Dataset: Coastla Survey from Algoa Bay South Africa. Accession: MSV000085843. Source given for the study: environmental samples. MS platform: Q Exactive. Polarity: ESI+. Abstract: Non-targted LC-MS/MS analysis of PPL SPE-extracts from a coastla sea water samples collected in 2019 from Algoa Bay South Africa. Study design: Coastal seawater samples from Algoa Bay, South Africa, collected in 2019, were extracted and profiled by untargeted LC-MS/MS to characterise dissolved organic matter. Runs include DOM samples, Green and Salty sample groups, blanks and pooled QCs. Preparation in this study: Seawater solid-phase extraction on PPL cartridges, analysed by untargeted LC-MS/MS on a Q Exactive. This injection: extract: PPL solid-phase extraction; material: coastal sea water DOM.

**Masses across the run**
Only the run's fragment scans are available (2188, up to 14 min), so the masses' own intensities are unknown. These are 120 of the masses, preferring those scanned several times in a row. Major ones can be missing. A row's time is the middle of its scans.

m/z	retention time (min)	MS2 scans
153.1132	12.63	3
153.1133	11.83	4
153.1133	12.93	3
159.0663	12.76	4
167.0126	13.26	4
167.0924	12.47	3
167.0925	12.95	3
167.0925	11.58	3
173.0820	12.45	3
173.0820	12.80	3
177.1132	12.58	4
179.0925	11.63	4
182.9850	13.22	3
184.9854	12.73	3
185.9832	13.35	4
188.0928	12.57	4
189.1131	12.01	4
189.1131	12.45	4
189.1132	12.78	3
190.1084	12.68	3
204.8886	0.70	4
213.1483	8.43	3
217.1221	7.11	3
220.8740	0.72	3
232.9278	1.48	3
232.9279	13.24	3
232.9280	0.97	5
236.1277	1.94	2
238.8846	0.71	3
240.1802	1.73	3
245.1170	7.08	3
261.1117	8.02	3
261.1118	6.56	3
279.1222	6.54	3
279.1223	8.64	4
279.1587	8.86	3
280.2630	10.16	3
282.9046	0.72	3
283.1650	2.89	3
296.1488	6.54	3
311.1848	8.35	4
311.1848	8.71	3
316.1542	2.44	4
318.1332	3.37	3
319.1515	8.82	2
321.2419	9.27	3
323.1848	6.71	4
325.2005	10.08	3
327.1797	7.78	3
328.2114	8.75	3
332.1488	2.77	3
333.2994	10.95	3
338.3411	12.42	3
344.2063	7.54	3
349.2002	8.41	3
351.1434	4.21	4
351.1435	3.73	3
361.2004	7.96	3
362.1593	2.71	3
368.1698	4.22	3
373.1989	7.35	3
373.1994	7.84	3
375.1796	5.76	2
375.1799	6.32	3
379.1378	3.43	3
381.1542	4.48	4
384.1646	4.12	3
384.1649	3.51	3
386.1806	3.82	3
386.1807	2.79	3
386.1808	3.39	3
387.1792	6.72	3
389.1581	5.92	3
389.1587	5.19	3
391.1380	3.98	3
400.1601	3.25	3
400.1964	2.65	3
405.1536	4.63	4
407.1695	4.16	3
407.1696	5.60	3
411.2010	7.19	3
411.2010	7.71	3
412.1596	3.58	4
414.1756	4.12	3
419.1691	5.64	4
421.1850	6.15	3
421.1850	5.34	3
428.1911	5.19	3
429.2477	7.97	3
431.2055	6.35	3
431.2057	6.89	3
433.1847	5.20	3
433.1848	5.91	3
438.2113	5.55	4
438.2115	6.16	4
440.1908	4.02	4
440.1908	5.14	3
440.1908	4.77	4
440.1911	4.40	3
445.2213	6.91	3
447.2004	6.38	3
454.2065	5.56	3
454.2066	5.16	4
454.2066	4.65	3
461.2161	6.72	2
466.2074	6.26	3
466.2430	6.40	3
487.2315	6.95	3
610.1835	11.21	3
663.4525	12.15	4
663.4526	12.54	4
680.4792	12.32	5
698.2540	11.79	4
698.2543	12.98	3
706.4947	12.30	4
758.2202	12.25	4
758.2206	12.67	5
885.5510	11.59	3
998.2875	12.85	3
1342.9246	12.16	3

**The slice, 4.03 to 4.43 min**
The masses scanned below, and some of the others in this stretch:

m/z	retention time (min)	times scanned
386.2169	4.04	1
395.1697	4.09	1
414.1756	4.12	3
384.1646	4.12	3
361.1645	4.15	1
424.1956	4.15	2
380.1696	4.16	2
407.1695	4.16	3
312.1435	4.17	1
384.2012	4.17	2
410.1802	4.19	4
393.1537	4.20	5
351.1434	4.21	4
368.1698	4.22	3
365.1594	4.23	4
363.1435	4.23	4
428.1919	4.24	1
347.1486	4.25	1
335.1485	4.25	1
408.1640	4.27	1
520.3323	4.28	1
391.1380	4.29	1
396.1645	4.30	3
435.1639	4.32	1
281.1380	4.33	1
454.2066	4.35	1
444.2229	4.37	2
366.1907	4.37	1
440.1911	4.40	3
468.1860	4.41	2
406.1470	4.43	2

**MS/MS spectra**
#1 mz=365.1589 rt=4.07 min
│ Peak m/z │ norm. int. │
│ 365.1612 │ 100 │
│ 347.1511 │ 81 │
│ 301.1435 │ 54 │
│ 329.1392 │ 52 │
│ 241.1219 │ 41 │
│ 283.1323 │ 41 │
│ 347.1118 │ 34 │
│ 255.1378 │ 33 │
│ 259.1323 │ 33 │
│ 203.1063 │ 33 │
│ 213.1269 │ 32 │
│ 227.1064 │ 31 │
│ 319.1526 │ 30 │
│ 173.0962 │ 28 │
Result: Likely formula C19H24O7 ([M+H]+, ion C19H25O7+).
Peak assignments: 173.0962 = C12H13O+; 203.1063 = C13H15O2+; 213.1269 = C15H17O+; 227.1064 = C15H15O2+; 241.1219 = C16H17O2+; 255.1378 = C17H19O2+; 259.1323 = C16H19O3+; 283.1323 = C18H19O3+; 301.1435 = C18H21O4+; 329.1392 = C19H21O5+; 365.1612 = precursor

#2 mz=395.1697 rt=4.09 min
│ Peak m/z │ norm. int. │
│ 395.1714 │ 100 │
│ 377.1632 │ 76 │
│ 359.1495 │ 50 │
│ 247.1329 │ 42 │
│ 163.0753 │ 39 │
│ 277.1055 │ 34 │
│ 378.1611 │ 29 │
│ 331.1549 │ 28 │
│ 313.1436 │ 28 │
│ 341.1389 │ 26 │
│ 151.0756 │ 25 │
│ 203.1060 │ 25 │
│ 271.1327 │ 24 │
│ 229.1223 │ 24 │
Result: Likely formula C20H26O8 ([M+H]+, ion C20H27O8+).
Peak assignments: 151.0756 = C9H11O2+; 163.0753 = C10H11O2+; 203.1060 = C13H15O2+; 229.1223 = C15H17O2+; 247.1329 = C15H19O3+; 271.1327 = C17H19O3+; 313.1436 = C19H21O4+; 331.1549 = C19H23O5+; 341.1389 = C20H21O5+; 359.1495 = C20H23O6+; 395.1714 = precursor

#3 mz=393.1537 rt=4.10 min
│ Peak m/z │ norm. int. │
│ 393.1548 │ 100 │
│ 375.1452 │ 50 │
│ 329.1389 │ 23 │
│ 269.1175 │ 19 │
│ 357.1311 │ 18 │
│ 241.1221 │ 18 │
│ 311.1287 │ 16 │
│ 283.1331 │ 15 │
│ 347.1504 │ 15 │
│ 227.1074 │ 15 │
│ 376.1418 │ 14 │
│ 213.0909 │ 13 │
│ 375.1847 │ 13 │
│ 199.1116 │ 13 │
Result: Composition C20H25O8+; not identified further.
Peak assignments: 199.1116 = C14H15O+; 213.0909 = C14H13O2+; 227.1074 = C15H15O2+; 241.1221 = C16H17O2+; 269.1175 = C17H17O3+; 283.1331 = C18H19O3+; 311.1287 = C19H19O4+; 329.1389 = C19H21O5+; 347.1504 = C19H23O6+; 375.1452 = C20H23O7+; 393.1548 = precursor

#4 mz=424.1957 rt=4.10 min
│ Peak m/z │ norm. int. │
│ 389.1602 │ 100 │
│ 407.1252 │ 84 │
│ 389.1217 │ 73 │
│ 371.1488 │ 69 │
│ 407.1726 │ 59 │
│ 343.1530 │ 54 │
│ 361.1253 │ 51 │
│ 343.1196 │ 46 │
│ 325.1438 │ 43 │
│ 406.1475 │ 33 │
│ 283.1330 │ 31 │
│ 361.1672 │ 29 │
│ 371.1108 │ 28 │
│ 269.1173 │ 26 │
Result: Likely formula C21H26O8 ([M+NH4]+, ion C21H30NO8+).
Peak assignments: 283.1330 = C18H19O3+; 325.1438 = C20H21O4+; 371.1488 = C21H23O6+; 389.1602 = C21H25O7+

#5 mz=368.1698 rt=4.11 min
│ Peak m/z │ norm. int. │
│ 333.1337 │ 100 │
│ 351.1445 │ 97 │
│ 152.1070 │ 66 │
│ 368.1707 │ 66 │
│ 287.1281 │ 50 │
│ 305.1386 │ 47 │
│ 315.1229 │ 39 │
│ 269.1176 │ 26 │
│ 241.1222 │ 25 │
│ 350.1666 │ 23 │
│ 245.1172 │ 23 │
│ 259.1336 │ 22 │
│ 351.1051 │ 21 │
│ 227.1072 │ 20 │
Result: Composition C18H26NO7+; not identified further.
Peak assignments: 152.1070 = C9H14NO+; 227.1072 = C15H15O2+; 241.1222 = C16H17O2+; 245.1172 = C15H17O3+; 259.1336 = C16H19O3+; 269.1176 = C17H17O3+; 287.1281 = C17H19O4+; 305.1386 = C17H21O5+; 315.1229 = C18H19O5+; 333.1337 = C18H21O6+; 351.1445 = C18H23O7+; 368.1707 = precursor

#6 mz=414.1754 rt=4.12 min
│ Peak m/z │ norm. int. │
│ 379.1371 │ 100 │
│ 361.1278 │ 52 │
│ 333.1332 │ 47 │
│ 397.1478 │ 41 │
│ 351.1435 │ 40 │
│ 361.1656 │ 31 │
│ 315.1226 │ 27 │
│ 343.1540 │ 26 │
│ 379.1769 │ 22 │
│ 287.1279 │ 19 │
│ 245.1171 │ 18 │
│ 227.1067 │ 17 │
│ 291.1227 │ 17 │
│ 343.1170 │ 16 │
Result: Likely formula C19H24O9 ([M+NH4]+, ion C19H28NO9+).
Peak assignments: 227.1067 = C15H15O2+; 245.1171 = C15H17O3+; 287.1279 = C17H19O4+; 291.1227 = C16H19O5+; 315.1226 = C18H19O5+; 333.1332 = C18H21O6+; 351.1435 = C18H23O7+; 361.1278 = C19H21O7+

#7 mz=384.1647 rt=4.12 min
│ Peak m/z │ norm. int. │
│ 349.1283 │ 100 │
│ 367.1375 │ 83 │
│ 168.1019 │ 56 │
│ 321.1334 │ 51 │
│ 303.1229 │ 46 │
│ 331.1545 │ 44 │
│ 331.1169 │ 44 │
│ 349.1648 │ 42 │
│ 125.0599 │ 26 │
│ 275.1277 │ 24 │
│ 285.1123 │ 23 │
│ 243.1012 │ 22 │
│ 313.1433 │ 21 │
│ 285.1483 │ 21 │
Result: Composition C18H26NO8+; not identified further.
Peak assignments: 125.0599 = C7H9O2+; 168.1019 = C9H14NO2+; 243.1012 = C15H15O3+; 275.1277 = C16H19O4+; 285.1123 = C17H17O4+; 303.1229 = C17H19O5+; 321.1334 = C17H21O6+; 349.1283 = C18H21O7+

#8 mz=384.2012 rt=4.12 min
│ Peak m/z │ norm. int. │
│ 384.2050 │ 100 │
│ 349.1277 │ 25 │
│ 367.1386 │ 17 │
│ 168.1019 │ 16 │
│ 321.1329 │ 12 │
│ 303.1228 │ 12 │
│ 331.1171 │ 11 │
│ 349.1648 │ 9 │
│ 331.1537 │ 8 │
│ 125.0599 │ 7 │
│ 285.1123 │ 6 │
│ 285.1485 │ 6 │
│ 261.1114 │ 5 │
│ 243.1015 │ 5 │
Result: Neutral losses: H2O + NH3 to 349.1648. Low-mass fragments fit 125.0599 C7H9O2+. No confident formula. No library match.

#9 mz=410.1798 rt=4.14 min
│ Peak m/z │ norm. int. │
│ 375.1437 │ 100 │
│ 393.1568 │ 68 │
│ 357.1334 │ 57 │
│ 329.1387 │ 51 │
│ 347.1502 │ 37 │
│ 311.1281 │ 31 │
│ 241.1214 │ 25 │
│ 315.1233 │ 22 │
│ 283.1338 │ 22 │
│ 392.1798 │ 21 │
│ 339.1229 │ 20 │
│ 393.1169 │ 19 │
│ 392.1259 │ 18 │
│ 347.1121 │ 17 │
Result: Likely formula C20H24O8 ([M+NH4]+, ion C20H28NO8+).
Peak assignments: 283.1338 = C18H19O3+; 311.1281 = C19H19O4+; 315.1233 = C18H19O5+; 329.1387 = C19H21O5+; 339.1229 = C20H19O5+; 347.1121 = C18H19O7+; 347.1502 = C19H23O6+; 357.1334 = C20H21O6+; 375.1437 = C20H23O7+

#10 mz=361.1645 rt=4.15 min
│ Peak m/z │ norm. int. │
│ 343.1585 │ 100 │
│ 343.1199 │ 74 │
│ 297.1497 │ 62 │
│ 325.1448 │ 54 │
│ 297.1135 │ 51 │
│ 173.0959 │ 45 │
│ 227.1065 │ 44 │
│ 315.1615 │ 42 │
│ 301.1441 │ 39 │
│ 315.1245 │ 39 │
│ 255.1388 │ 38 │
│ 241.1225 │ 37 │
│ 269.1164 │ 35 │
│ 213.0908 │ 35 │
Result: Neutral losses: 2 H2O to 325.1448, C2H6O to 315.1245, C2H4O2 to 301.1441, CH2O2 + H2O to 297.1497. Low-mass fragments fit 173.0959 C12H13O+. No confident formula. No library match.

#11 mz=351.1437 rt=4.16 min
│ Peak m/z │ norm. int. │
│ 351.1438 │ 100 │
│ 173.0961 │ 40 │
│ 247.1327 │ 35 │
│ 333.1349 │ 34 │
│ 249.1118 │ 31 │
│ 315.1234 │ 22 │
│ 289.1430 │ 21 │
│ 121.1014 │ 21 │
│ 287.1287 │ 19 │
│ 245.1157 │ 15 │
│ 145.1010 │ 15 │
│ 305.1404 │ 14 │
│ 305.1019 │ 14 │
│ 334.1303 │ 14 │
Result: Likely formula C18H22O7 ([M+H]+, ion C18H23O7+).
Possible structures for C18H22O7 [M+H]+ (probability): CCc1oc(=O)cc2c1CC1OC(=O)C3(C)C(O)C(O)C(O)C2(C)C13: 10%; CC(C)c1oc(=O)cc2c1C(O)C1OC(=O)C3CC(O)C(O)C2(C)C31: 7%; none of these: 83%
Peak assignments: 121.1014 = C9H13+; 173.0961 = C12H13O+; 247.1327 = C15H19O3+; 249.1118 = C14H17O4+; 287.1287 = C17H19O4+; 289.1430 = C17H21O4+; 305.1019 = C16H17O6+; 315.1234 = C18H19O5+; 351.1438 = precursor

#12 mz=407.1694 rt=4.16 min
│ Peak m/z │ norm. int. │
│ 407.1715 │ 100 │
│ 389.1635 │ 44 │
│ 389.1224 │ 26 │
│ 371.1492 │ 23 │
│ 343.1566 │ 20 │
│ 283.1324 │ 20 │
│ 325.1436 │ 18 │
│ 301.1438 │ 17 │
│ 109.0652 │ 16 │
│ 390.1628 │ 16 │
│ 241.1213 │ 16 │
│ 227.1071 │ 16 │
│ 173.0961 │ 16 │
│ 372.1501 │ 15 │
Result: Composition C21H27O8+; not identified further.
Peak assignments: 109.0652 = C7H9O+; 173.0961 = C12H13O+; 227.1071 = C15H15O2+; 283.1324 = C18H19O3+; 301.1438 = C18H21O4+; 325.1436 = C20H21O4+; 371.1492 = C21H23O6+; 407.1715 = precursor

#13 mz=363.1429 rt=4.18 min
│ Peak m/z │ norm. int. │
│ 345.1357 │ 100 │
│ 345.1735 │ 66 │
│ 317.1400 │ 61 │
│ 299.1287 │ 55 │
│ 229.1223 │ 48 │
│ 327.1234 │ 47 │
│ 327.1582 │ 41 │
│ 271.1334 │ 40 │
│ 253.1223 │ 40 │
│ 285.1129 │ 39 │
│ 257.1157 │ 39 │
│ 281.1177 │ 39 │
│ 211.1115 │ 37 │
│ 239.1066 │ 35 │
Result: Neutral losses: 2 H2O to 327.1234, CH2O2 + H2O to 299.1287. No confident formula. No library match.

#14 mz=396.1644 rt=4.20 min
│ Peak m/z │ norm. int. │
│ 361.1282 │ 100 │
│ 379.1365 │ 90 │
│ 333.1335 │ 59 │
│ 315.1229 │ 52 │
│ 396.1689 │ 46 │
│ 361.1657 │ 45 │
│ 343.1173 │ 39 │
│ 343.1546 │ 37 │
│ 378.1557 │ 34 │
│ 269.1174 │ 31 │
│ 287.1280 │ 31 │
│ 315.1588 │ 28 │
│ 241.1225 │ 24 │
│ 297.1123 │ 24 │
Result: Composition C19H26NO8+; not identified further.
Peak assignments: 241.1225 = C16H17O2+; 269.1174 = C17H17O3+; 287.1280 = C17H19O4+; 297.1123 = C18H17O4+; 315.1229 = C18H19O5+; 333.1335 = C18H21O6+; 343.1173 = C19H19O6+; 361.1282 = C19H21O7+; 378.1557 = C19H24NO7+; 396.1689 = precursor

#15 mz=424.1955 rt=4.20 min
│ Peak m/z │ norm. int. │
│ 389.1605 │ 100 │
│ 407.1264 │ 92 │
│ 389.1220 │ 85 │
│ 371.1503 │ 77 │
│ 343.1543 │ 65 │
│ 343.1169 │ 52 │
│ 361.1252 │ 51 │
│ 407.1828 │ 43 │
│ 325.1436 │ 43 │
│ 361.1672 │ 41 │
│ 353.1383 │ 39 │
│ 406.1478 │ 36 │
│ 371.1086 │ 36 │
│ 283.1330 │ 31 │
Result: Likely formula C21H26O8 ([M+NH4]+, ion C21H30NO8+).
Peak assignments: 283.1330 = C18H19O3+; 325.1436 = C20H21O4+; 343.1543 = C20H23O5+; 353.1383 = C21H21O5+; 371.1503 = C21H23O6+; 389.1605 = C21H25O7+

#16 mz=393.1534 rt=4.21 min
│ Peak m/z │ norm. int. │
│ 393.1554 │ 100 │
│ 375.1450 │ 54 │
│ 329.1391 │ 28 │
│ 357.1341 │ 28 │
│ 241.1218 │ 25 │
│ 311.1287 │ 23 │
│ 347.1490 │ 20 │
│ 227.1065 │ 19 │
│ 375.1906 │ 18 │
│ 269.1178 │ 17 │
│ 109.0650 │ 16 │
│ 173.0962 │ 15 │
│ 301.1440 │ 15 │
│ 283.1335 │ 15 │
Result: Composition C20H25O8+; not identified further.
Peak assignments: 109.0650 = C7H9O+; 173.0962 = C12H13O+; 227.1065 = C15H15O2+; 241.1218 = C16H17O2+; 269.1178 = C17H17O3+; 283.1335 = C18H19O3+; 301.1440 = C18H21O4+; 311.1287 = C19H19O4+; 329.1391 = C19H21O5+; 347.1490 = C19H23O6+; 357.1341 = C20H21O6+; 375.1450 = C20H23O7+; 393.1554 = precursor

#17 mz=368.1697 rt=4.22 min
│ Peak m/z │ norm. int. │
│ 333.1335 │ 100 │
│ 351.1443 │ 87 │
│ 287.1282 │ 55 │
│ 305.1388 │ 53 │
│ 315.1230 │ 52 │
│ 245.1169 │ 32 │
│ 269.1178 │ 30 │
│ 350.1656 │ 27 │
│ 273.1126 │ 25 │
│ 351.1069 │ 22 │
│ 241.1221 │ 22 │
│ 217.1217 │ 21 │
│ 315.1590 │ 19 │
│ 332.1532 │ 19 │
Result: Elutes with scan 11, and together they fit one molecule, C18H22O7, as [M+H]+ there and [M+NH4]+ here. That would make the ion C18H26NO7+.
Peak assignments: 217.1217 = C14H17O2+; 241.1221 = C16H17O2+; 245.1169 = C15H17O3+; 269.1178 = C17H17O3+; 273.1126 = C16H17O4+; 287.1282 = C17H19O4+; 305.1388 = C17H21O5+; 315.1230 = C18H19O5+; 333.1335 = C18H21O6+; 351.1443 = C18H23O7+

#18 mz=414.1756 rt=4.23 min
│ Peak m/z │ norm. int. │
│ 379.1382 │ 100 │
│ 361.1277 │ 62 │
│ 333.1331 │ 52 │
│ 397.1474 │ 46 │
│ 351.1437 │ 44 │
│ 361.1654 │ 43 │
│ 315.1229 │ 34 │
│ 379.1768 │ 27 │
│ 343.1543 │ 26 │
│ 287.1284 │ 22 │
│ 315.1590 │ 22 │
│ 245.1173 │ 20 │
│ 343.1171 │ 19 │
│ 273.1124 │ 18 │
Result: Likely formula C19H24O9 ([M+NH4]+, ion C19H28NO9+).
Peak assignments: 245.1173 = C15H17O3+; 273.1124 = C16H17O4+; 287.1284 = C17H19O4+; 315.1229 = C18H19O5+; 333.1331 = C18H21O6+; 343.1171 = C19H19O6+; 351.1437 = C18H23O7+; 361.1277 = C19H21O7+; 379.1382 = C19H23O8+

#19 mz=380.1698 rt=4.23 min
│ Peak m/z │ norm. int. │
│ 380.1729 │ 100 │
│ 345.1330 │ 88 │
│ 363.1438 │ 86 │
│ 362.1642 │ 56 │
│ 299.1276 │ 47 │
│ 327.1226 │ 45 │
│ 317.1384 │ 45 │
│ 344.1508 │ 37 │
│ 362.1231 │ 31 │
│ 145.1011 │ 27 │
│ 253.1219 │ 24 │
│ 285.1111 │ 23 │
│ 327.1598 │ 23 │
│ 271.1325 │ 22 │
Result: Composition C19H26NO7+; not identified further.
Peak assignments: 253.1219 = C17H17O2+; 271.1325 = C17H19O3+; 299.1276 = C18H19O4+; 317.1384 = C18H21O5+; 327.1226 = C19H19O5+; 344.1508 = C19H22NO5+; 345.1330 = C19H21O6+; 363.1438 = C19H23O7+; 380.1729 = precursor

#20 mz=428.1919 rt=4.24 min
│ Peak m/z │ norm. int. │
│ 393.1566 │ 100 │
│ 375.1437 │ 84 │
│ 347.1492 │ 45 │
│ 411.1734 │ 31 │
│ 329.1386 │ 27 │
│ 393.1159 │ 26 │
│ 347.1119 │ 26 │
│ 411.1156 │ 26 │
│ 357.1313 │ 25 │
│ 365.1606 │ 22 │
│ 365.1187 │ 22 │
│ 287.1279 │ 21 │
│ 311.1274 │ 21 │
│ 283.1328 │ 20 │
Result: Likely formula C20H26O9 ([M+NH4]+, ion C20H30NO9+).
Peak assignments: 283.1328 = C18H19O3+; 287.1279 = C17H19O4+; 311.1274 = C19H19O4+; 329.1386 = C19H21O5+; 347.1492 = C19H23O6+; 365.1606 = C19H25O7+; 375.1437 = C20H23O7+

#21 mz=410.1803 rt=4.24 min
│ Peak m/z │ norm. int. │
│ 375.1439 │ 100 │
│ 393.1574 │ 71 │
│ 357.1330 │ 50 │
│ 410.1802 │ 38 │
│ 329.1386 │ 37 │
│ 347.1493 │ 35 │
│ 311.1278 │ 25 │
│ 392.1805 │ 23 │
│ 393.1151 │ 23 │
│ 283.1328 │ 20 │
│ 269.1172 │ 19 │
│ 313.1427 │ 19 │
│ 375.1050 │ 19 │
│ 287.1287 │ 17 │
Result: Likely formula C20H24O8 ([M+NH4]+, ion C20H28NO8+).
Peak assignments: 269.1172 = C17H17O3+; 283.1328 = C18H19O3+; 287.1287 = C17H19O4+; 311.1278 = C19H19O4+; 329.1386 = C19H21O5+; 347.1493 = C19H23O6+; 357.1330 = C20H21O6+; 375.1439 = C20H23O7+; 410.1802 = precursor

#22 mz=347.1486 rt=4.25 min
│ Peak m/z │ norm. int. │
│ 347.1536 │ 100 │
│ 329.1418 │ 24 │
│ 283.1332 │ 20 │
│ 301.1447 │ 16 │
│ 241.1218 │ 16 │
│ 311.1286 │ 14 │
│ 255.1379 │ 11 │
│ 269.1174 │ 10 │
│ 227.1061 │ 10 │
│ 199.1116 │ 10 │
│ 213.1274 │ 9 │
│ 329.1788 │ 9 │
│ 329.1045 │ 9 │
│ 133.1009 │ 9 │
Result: Neutral losses: 2 H2O to 311.1286, CH2O2 to 301.1447, CH2O2 + H2O to 283.1332. No confident formula. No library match.

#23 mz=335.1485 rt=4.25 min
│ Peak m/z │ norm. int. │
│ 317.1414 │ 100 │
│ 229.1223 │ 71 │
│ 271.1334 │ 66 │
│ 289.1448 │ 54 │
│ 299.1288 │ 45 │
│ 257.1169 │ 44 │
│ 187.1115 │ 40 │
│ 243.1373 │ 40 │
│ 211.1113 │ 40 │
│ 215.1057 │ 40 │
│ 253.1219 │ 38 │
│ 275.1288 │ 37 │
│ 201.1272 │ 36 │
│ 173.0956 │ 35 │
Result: Neutral losses: 2 H2O to 299.1288, CH2O2 to 289.1448, C2H4O2 to 275.1288, CH2O2 + H2O to 271.1334. No confident formula. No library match.

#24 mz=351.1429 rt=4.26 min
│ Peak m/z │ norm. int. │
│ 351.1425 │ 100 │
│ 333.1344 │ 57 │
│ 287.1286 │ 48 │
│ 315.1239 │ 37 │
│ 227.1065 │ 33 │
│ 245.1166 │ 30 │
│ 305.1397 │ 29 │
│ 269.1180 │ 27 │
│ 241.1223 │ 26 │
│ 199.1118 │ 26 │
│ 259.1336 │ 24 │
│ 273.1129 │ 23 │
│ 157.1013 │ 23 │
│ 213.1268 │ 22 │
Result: Composition C18H23O7+; not identified further.
Peak assignments: 157.1013 = C12H13+; 199.1118 = C14H15O+; 213.1268 = C15H17O+; 227.1065 = C15H15O2+; 241.1223 = C16H17O2+; 245.1166 = C15H17O3+; 259.1336 = C16H19O3+; 269.1180 = C17H17O3+; 273.1129 = C16H17O4+; 287.1286 = C17H19O4+; 305.1397 = C17H21O5+; 315.1239 = C18H19O5+; 333.1344 = C18H21O6+; 351.1425 = precursor

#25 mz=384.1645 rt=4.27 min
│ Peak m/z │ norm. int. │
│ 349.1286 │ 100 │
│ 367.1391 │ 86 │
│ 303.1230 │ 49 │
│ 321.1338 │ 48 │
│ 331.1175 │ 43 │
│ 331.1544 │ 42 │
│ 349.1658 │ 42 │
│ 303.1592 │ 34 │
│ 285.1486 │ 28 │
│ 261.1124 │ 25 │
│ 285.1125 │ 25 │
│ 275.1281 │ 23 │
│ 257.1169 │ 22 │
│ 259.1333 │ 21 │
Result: Composition C18H26NO8+; not identified further.
Peak assignments: 257.1169 = C16H17O3+; 259.1333 = C16H19O3+; 261.1124 = C15H17O4+; 275.1281 = C16H19O4+; 285.1125 = C17H17O4+; 303.1230 = C17H19O5+; 321.1338 = C17H21O6+; 331.1175 = C18H19O6+; 349.1286 = C18H21O7+; 367.1391 = C18H23O8+

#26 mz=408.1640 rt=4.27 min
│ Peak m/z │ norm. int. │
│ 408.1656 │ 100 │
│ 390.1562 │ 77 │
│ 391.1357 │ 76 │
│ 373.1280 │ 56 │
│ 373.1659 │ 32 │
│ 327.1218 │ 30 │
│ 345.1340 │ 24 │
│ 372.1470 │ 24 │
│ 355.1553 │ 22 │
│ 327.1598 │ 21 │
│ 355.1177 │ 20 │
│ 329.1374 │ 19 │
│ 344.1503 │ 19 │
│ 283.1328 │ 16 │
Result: Best ion formula, uncertain: C20H26NO8+.
Peak assignments: 283.1328 = C18H19O3+; 344.1503 = C19H22NO5+; 345.1340 = C19H21O6+; 355.1177 = C20H19O6+; 373.1280 = C20H21O7+; 390.1562 = C20H24NO7+; 408.1656 = precursor

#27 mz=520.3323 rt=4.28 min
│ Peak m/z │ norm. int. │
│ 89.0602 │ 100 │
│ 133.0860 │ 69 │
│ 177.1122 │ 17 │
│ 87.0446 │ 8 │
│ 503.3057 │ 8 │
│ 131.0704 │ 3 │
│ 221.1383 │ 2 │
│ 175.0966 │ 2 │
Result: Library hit: undecaethylene glycol; C22H46O12; [M+NH4]+; OCCOCCOCCOCCOCCOCCOCCOCCOCCOCCOCCO.
Peak assignments: 87.0446 = C4H7O2+; 89.0602 = C4H9O2+ from *CCOCCO; 131.0704 = C6H11O3+; 175.0966 = C8H15O4+; 177.1122 = C8H17O4+ from *CCOCCOCCOCCO; 221.1383 = C10H21O5+ from *CCOCCOCCOCCOCCO; 503.3057 = C22H47O12+

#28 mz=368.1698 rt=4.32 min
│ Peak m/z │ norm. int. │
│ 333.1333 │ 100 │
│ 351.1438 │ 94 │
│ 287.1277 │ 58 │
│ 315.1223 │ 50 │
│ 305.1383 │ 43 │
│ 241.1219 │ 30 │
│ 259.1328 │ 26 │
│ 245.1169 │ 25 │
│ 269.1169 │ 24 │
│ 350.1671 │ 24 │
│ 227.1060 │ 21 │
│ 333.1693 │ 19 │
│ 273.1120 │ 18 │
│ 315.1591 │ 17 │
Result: Appears at about the same time as scan 11, and the two masses fit one molecule, C18H22O7, as [M+H]+ there and [M+NH4]+ here. The ion is then C18H26NO7+.
Peak assignments: 241.1219 = C16H17O2+; 245.1169 = C15H17O3+; 259.1328 = C16H19O3+; 269.1169 = C17H17O3+; 273.1120 = C16H17O4+; 287.1277 = C17H19O4+; 305.1383 = C17H21O5+; 315.1223 = C18H19O5+; 333.1333 = C18H21O6+; 351.1438 = C18H23O7+

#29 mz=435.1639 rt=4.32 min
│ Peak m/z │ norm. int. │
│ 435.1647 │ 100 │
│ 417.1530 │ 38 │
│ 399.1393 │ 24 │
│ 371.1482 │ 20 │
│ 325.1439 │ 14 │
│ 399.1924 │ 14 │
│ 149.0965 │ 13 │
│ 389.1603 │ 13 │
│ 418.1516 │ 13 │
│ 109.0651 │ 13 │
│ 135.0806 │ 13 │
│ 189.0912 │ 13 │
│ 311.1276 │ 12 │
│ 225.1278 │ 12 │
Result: Likely formula C22H26O9 ([M+H]+, ion C22H27O9+).
Peak assignments: 109.0651 = C7H9O+; 149.0965 = C10H13O+; 189.0912 = C12H13O2+; 225.1278 = C16H17O+; 311.1276 = C19H19O4+; 325.1439 = C20H21O4+; 389.1603 = C21H25O7+; 435.1647 = precursor

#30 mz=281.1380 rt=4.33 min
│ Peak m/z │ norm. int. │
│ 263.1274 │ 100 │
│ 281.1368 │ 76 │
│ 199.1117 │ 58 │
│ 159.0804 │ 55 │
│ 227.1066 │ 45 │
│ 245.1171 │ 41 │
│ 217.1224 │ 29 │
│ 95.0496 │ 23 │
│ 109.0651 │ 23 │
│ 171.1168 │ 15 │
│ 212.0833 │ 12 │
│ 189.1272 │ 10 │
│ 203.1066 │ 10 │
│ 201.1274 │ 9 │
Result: C15H20O5, [M+H]+: Artemisitene or an isomer (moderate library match). C1(=C)C(=O)OC2OC3(C)CCC4C(C)CCC1C24OO3.
Peak assignments: 159.0804 = C11H11O+; 171.1168 = C13H15+; 189.1272 = C13H17O+; 199.1117 = C14H15O+; 203.1066 = C13H15O2+; 217.1224 = C14H17O2+; 227.1066 = C15H15O2+; 245.1171 = C15H17O3+; 263.1274 = C15H19O4+; 281.1368 = precursor

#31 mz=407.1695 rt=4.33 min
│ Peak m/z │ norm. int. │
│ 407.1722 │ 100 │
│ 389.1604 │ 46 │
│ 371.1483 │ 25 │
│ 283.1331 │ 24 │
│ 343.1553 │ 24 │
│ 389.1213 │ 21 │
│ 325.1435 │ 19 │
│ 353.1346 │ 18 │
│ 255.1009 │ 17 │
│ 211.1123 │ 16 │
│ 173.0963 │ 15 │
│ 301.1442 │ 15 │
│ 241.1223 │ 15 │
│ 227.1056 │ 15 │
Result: Likely formula C21H26O8 ([M+H]+, ion C21H27O8+).
Peak assignments: 173.0963 = C12H13O+; 211.1123 = C15H15O+; 241.1223 = C16H17O2+; 283.1331 = C18H19O3+; 301.1442 = C18H21O4+; 325.1435 = C20H21O4+; 343.1553 = C20H23O5+; 389.1604 = C21H25O7+; 407.1722 = precursor

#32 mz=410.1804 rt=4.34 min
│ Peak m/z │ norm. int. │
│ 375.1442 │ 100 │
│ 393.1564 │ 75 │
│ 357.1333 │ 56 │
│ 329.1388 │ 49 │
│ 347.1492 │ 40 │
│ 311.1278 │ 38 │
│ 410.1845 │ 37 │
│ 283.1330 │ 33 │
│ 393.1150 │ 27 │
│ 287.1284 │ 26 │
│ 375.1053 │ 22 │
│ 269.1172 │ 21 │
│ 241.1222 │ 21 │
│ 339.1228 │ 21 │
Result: Likely formula C20H24O8 ([M+NH4]+, ion C20H28NO8+).
Peak assignments: 241.1222 = C16H17O2+; 269.1172 = C17H17O3+; 283.1330 = C18H19O3+; 287.1284 = C17H19O4+; 311.1278 = C19H19O4+; 329.1388 = C19H21O5+; 339.1228 = C20H19O5+; 347.1492 = C19H23O6+; 357.1333 = C20H21O6+; 375.1442 = C20H23O7+; 410.1845 = precursor

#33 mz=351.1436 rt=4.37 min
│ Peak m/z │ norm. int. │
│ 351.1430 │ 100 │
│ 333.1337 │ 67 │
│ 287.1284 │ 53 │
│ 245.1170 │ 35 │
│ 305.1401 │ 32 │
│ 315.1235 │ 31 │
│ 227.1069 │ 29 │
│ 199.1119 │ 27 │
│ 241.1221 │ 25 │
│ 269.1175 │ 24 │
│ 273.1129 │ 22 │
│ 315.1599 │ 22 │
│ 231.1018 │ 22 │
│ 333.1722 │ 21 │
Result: Composition C18H23O7+; not identified further.
Peak assignments: 199.1119 = C14H15O+; 227.1069 = C15H15O2+; 231.1018 = C14H15O3+; 241.1221 = C16H17O2+; 245.1170 = C15H17O3+; 269.1175 = C17H17O3+; 273.1129 = C16H17O4+; 287.1284 = C17H19O4+; 315.1235 = C18H19O5+; 333.1337 = C18H21O6+; 351.1430 = precursor

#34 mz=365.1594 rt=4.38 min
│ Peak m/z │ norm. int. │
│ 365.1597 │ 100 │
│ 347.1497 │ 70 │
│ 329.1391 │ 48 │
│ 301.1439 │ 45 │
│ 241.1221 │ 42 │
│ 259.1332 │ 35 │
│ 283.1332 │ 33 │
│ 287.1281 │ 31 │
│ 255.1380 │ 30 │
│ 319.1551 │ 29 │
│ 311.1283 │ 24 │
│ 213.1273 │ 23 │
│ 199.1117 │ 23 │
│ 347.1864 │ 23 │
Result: Composition C19H25O7+; not identified further.
Peak assignments: 199.1117 = C14H15O+; 213.1273 = C15H17O+; 241.1221 = C16H17O2+; 255.1380 = C17H19O2+; 259.1332 = C16H19O3+; 283.1332 = C18H19O3+; 287.1281 = C17H19O4+; 301.1439 = C18H21O4+; 311.1283 = C19H19O4+; 319.1551 = C18H23O5+; 329.1391 = C19H21O5+; 347.1497 = C19H23O6+; 365.1597 = precursor

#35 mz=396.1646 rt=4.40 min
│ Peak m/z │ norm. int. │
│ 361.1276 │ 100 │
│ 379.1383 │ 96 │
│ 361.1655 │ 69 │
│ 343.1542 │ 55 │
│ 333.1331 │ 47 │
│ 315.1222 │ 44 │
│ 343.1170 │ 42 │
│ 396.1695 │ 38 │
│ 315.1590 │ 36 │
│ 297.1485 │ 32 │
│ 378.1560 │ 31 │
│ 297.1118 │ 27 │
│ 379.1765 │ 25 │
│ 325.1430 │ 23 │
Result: Composition C19H26NO8+; not identified further.
Peak assignments: 297.1118 = C18H17O4+; 315.1222 = C18H19O5+; 333.1331 = C18H21O6+; 361.1276 = C19H21O7+; 378.1560 = C19H24NO7+; 379.1383 = C19H23O8+; 396.1695 = precursor

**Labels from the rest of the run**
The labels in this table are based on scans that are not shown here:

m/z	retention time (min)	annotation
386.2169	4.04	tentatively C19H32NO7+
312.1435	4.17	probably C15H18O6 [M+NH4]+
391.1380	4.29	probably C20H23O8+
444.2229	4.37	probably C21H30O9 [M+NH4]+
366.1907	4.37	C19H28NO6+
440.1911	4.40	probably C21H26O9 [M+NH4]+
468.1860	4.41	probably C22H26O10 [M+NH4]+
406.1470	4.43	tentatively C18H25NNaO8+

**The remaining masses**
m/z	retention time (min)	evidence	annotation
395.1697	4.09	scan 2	probably C20H26O8 [M+H]+
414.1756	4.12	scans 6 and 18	probably C19H24O9 [M+NH4]+
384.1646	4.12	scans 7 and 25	C18H26NO8+
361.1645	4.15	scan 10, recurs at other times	unknown (perhaps background, or a peak's tail)
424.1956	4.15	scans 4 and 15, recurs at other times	probably C21H26O8 [M+NH4]+ (perhaps background, or a peak's tail)
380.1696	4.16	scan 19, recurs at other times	C19H26NO7+ (perhaps background, or a peak's tail)
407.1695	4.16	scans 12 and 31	probably C21H26O8 [M+H]+
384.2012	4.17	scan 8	unknown
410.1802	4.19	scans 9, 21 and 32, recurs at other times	probably C20H24O8 [M+NH4]+ (perhaps background, or a peak's tail)
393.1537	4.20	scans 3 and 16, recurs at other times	C20H25O8+ (perhaps background, or a peak's tail)
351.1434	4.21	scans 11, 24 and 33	probably C18H22O7 [M+H]+
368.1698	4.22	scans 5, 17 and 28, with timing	probably [M+NH4]+ of the molecule that gives 351.1434 (C18H22O7)
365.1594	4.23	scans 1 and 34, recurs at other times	probably C19H24O7 [M+H]+ (perhaps background, or a peak's tail)
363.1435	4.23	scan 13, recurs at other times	unknown (perhaps background, or a peak's tail)
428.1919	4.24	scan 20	probably C20H26O9 [M+NH4]+
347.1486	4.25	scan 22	unknown
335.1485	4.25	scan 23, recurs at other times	unknown (perhaps background, or a peak's tail)
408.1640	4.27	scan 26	tentatively C20H26NO8+
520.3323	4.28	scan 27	putatively undecaethylene glycol, C22H46O12 [M+NH4]+, usually a lab contaminant
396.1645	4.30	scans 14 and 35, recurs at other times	C19H26NO8+ (perhaps background, or a peak's tail)
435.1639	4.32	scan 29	probably C22H26O9 [M+H]+
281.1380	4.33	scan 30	tentatively Artemisitene or an isomer, C15H20O5 [M+H]+
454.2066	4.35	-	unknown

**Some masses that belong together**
- At 4.21 min, 2 masses probably come from one molecule, C18H22O7: 351.1434 [M+H]+ and 368.1698 [M+NH4]+.